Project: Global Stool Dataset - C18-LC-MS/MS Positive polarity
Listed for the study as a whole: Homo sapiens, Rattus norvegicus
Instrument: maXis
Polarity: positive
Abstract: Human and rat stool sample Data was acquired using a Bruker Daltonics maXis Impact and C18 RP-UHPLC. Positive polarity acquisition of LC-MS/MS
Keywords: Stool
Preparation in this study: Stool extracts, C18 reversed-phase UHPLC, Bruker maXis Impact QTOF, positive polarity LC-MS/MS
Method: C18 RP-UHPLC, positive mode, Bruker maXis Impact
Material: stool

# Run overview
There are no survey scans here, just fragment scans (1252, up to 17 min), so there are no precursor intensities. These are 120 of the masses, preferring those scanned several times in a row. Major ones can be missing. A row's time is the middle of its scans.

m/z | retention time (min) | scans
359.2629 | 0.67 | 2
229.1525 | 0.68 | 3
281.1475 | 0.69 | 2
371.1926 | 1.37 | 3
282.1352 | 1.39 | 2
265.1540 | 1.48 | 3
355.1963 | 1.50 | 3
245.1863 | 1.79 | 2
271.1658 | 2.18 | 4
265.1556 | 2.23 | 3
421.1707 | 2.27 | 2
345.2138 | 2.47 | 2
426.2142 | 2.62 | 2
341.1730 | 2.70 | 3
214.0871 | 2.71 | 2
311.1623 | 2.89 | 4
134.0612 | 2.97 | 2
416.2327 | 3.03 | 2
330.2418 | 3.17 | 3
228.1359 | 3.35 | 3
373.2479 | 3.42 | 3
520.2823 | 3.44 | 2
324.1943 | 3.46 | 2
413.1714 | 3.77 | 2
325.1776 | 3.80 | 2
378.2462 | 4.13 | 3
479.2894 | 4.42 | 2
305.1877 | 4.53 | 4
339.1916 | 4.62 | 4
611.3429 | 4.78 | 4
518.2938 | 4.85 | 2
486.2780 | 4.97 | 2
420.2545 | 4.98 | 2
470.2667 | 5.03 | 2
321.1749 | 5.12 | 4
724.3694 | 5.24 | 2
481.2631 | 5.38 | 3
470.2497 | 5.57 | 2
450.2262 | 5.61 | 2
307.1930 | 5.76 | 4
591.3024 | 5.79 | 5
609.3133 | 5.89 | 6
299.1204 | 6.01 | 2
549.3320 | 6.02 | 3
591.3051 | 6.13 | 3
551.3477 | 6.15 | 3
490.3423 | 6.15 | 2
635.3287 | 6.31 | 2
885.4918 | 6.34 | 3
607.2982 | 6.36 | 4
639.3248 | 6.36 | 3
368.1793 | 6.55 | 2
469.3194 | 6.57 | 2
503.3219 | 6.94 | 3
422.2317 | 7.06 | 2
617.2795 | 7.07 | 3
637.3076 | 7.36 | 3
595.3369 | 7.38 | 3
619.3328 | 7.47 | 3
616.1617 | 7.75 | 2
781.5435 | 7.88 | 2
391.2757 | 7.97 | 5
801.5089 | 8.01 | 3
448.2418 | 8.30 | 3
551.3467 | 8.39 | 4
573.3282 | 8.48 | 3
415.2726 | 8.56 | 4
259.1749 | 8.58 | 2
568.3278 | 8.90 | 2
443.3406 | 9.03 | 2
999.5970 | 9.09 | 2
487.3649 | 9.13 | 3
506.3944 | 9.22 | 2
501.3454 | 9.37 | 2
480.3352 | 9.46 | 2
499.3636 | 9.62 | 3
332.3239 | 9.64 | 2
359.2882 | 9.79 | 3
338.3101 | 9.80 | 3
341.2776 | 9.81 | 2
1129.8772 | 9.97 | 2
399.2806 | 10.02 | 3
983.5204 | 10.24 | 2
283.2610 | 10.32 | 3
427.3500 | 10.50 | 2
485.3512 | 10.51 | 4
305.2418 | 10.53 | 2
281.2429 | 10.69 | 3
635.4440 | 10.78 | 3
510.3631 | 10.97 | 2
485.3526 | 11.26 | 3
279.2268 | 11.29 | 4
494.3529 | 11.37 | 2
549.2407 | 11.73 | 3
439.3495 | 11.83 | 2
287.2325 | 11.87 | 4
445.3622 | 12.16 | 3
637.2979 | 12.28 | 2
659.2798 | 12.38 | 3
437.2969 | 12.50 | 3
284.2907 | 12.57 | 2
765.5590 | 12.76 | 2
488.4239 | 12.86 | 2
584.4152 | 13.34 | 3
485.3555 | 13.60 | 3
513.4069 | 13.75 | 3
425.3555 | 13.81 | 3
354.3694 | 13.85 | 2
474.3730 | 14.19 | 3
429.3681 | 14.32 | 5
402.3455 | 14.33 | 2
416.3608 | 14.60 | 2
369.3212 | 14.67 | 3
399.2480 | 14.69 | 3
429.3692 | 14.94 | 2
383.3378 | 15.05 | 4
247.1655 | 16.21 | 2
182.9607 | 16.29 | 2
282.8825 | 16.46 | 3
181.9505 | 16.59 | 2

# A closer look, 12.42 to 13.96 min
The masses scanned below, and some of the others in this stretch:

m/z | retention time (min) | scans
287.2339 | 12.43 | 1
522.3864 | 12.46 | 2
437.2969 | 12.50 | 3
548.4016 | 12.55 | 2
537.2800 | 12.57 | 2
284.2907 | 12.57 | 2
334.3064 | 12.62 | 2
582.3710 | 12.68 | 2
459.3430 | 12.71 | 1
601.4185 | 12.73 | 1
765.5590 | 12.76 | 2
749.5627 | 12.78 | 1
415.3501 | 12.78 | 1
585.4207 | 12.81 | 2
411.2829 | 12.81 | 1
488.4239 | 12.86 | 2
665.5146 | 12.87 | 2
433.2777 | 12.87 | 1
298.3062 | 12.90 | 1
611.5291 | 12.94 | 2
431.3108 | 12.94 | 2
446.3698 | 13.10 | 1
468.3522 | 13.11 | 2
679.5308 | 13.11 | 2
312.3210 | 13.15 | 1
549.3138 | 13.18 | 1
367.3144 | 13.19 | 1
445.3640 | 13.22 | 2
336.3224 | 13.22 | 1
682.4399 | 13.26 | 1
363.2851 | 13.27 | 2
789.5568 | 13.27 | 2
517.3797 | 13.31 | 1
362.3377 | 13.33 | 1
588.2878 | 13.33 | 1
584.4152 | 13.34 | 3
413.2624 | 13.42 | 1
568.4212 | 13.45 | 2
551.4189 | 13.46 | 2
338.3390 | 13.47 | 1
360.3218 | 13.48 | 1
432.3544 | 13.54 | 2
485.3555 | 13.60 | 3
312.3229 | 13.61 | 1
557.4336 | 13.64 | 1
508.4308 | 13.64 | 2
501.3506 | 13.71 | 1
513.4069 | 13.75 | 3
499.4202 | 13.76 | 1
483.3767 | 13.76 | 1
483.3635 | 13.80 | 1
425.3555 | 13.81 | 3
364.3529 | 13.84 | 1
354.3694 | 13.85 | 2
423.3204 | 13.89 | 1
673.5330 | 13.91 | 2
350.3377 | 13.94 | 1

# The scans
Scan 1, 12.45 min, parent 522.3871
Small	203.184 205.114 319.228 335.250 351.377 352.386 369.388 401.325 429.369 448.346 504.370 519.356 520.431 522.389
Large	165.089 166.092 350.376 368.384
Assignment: Formula: undetermined. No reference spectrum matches.

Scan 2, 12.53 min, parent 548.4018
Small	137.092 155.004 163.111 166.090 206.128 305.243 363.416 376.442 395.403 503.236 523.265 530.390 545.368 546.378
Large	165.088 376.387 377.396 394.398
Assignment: Losses from the precursor: H2O to 530.390. Formula: undetermined. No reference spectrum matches.

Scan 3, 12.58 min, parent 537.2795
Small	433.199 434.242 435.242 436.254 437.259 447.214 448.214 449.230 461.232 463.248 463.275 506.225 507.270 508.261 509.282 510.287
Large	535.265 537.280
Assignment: Losses from the precursor: CO to 509.282, CH2O to 507.270. Formula: undetermined. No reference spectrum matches.

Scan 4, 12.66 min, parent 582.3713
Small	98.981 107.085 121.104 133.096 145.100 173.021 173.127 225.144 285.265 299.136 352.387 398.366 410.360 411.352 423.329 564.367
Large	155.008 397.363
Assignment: Fragments with one fitting formula: 133.096 C5H13N2O2+, 107.085 C8H11+. Formula: undetermined. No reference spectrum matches.

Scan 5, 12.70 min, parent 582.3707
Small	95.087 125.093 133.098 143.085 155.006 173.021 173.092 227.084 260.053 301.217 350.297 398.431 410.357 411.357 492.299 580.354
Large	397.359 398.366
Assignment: Fragments with one fitting formula: 143.085 C11H11+. Formula: undetermined. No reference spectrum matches.

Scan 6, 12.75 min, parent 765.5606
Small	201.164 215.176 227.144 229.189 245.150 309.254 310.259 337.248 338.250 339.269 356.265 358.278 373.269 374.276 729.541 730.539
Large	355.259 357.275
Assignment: Ion formula probably C48H77O7+. This scan alone may not settle the call. Some main peaks are unassigned, so the spectrum may be mixed.

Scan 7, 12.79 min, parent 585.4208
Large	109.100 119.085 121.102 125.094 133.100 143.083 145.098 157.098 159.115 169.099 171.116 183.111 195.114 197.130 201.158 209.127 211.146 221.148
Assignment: Fragments with one fitting formula: 171.116 C13H15+, 121.102 C9H13+. Formula: undetermined. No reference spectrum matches.

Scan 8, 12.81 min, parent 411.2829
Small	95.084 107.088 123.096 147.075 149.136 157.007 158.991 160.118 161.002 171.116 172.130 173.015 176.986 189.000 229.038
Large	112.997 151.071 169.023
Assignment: Fragments with one fitting formula: 169.023 C6H5N2O4+, 147.075 C5H11N2O3+. Formula: undetermined. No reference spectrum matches.

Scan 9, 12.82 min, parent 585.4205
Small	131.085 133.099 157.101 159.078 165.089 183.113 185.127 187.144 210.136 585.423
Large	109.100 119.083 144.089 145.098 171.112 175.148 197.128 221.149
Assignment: Fragments with one fitting formula: 157.101 C12H13+, 131.085 C10H11+. Formula: undetermined. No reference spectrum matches.

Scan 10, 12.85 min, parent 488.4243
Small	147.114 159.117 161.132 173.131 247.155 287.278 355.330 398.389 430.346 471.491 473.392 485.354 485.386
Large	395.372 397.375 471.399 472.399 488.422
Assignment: Losses from the precursor: NH3 to 471.399. Fragments with one fitting formula: 161.132 C12H17+, 159.117 C12H15+. Formula: undetermined. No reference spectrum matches.

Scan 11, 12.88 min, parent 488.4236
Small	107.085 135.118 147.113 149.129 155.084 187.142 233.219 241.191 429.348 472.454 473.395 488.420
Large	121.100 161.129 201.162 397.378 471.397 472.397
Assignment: Losses from the precursor: NH3 to 471.397, C3H9N to 429.348. Formula: undetermined. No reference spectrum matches.

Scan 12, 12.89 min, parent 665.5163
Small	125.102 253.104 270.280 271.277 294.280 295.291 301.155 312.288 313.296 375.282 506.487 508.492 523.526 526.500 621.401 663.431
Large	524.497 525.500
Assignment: C35H74N2O7P+; most likely C35H73N2O7P as [M+H]+. No structure assigned. Likely class: Organic phosphoric acids and derivatives.
Peak assignments: m/z 270.280 C17H36NO+; m/z 294.280 C19H36NO+; m/z 312.288 C19H38NO2+; m/z 525.500 C32H65N2O3+

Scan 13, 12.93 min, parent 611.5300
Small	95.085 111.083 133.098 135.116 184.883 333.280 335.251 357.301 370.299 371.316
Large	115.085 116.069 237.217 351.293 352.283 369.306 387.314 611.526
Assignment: Ion formula probably C36H71N2O5+. This scan alone may not settle the call.

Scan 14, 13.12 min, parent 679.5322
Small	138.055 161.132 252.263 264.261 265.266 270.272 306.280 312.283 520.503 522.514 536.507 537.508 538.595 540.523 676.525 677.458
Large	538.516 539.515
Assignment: A weak lead: PE-Cer 34:0;O3, C36H75N2O7P, [M+H]+. This scan alone may not settle the call.
Peak assignments: m/z 138.055 C7H8NO2+; m/z 161.132 C12H17+; m/z 306.280 C20H36NO+; m/z 538.516 C34H68NO3+; m/z 539.515 C33H67N2O3+

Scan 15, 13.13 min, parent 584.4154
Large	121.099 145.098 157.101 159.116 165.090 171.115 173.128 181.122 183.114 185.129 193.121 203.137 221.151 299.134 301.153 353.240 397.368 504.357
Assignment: Ion formula probably C32H58NO8+.

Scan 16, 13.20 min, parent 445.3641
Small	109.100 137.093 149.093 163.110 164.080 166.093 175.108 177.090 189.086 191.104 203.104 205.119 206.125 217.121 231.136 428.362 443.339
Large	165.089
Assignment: Composition C29H49O3+; not identified further. This scan alone may not settle the call. Some main peaks are unassigned, so the spectrum may be mixed.

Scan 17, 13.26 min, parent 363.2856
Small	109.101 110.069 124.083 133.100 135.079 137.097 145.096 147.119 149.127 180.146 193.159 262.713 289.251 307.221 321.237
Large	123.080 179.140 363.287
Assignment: Ion formula probably C23H39O3+. This scan alone may not settle the call.

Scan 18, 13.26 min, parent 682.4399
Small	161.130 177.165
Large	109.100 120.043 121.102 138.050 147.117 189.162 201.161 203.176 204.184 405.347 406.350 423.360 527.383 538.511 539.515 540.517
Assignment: Fragments with one fitting formula: 147.117 C11H15+. Formula: undetermined. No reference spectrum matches.

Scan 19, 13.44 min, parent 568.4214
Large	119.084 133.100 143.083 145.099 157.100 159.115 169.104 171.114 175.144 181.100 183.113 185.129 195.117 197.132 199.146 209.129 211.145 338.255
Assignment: Formula: undetermined. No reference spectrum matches.

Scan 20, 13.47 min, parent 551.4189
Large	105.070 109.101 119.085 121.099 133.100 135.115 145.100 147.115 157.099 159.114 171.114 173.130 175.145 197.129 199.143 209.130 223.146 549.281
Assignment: Fragments with one fitting formula: 109.101 C8H13+, 105.070 C8H9+. Formula: undetermined. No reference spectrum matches.

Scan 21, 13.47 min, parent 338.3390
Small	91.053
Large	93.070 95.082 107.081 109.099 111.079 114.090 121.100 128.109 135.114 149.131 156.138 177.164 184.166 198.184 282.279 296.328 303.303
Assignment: Losses from the precursor: H2O + NH3 to 303.303, C2H2O to 296.328. Fragments with one fitting formula: 93.070 C7H9+. Formula: undetermined. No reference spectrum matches.

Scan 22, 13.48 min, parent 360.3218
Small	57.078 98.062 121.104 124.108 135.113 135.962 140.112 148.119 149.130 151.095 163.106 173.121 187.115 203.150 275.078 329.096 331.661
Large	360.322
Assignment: Composition C22H43NNaO+; not identified further. This ion alone may not settle the call.

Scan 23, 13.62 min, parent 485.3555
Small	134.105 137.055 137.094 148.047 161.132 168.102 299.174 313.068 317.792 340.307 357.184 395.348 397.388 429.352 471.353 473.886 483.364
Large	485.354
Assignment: Formula: undetermined. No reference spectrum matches.

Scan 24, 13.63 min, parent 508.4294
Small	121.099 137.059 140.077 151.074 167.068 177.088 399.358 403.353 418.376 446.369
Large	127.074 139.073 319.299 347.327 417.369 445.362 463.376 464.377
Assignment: Losses from the precursor: C3H9NO2 to 417.369. Formula: undetermined. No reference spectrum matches.

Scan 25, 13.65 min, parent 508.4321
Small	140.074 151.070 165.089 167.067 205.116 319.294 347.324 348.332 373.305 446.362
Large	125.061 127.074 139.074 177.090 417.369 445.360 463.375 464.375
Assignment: Losses from the precursor: C2H7N to 463.375, C3H9NO2 to 417.369. Formula: undetermined. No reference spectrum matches.

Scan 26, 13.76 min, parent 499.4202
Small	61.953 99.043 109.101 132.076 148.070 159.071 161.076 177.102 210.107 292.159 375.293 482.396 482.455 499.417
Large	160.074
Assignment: Formula candidates: C27H55N4O4+, score 0.37. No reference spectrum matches.

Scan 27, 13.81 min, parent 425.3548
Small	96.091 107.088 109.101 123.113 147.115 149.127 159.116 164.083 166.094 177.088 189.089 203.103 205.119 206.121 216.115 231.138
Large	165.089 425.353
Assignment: Fragments with one fitting formula: 159.116 C12H15+, 149.127 C6H17N2O2+. Formula: undetermined. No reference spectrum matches.

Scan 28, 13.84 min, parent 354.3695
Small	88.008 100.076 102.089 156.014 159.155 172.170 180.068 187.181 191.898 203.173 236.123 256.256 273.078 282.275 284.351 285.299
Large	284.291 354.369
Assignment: Composition C23H48NO+; not identified further. This scan alone may not settle the call.

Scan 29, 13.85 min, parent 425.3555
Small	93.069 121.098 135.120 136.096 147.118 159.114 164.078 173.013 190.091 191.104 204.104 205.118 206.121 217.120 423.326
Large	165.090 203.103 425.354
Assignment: Fragments with one fitting formula: 136.096 C5H14NO3+. Formula: undetermined. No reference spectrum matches.

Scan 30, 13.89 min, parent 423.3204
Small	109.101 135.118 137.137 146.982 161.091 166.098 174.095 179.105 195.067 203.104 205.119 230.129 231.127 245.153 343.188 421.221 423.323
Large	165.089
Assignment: Fragments with one fitting formula: 161.091 C6H13N2O3+, 109.101 C8H13+. Formula: undetermined. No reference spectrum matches.

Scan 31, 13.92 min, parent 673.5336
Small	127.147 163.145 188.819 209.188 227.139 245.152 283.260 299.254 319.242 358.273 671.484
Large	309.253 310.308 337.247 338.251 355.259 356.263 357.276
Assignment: Ion formula probably C42H73O6+. This scan alone may not settle the call. Some main peaks are unassigned, so the spectrum may be mixed.

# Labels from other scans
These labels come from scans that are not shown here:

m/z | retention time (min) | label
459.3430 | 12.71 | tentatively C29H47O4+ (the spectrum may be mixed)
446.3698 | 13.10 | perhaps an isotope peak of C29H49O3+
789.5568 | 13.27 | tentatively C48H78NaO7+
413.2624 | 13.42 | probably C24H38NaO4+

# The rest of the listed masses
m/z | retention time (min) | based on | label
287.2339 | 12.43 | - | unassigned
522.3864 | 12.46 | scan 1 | unassigned
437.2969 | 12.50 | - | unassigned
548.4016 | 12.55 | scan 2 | unassigned
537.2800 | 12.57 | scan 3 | unassigned
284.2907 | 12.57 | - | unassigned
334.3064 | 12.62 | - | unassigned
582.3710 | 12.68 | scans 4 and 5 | unassigned
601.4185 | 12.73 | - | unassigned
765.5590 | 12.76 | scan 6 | tentatively C48H77O7+ (the spectrum may be mixed)
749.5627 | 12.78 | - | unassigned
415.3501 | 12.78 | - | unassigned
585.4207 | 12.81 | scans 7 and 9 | unassigned
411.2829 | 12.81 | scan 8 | unassigned
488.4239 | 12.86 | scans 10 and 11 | unassigned
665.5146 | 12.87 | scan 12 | probably C35H73N2O7P [M+H]+
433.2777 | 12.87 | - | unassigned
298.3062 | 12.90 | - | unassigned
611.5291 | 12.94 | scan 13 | tentatively C36H71N2O5+
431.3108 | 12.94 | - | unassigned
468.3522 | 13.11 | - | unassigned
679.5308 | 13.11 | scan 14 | tentatively PE-Cer 34:0;O3, C36H75N2O7P [M+H]+
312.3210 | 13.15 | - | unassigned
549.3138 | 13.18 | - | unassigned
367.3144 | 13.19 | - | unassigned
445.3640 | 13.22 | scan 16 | probably C29H49O3+ (the spectrum may be mixed)
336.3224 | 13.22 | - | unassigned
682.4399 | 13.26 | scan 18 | unassigned
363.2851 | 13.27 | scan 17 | tentatively C23H39O3+
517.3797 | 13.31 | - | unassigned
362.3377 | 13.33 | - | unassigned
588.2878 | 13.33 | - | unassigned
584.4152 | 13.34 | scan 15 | tentatively C32H58NO8+
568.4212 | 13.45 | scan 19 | unassigned
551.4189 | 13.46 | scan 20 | unassigned
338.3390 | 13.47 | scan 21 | unassigned
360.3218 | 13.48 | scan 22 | probably C22H43NNaO+
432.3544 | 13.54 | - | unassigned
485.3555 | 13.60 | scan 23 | unassigned
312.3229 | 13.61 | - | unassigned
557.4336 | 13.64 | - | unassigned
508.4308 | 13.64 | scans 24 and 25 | unassigned
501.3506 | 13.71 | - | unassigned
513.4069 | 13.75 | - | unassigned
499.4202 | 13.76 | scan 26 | unassigned
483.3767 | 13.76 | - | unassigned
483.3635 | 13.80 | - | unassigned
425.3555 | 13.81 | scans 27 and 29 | unassigned
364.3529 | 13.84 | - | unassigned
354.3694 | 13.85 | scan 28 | probably C23H48NO+
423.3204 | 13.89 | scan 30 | unassigned
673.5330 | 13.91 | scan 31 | tentatively C42H73O6+ (the spectrum may be mixed)
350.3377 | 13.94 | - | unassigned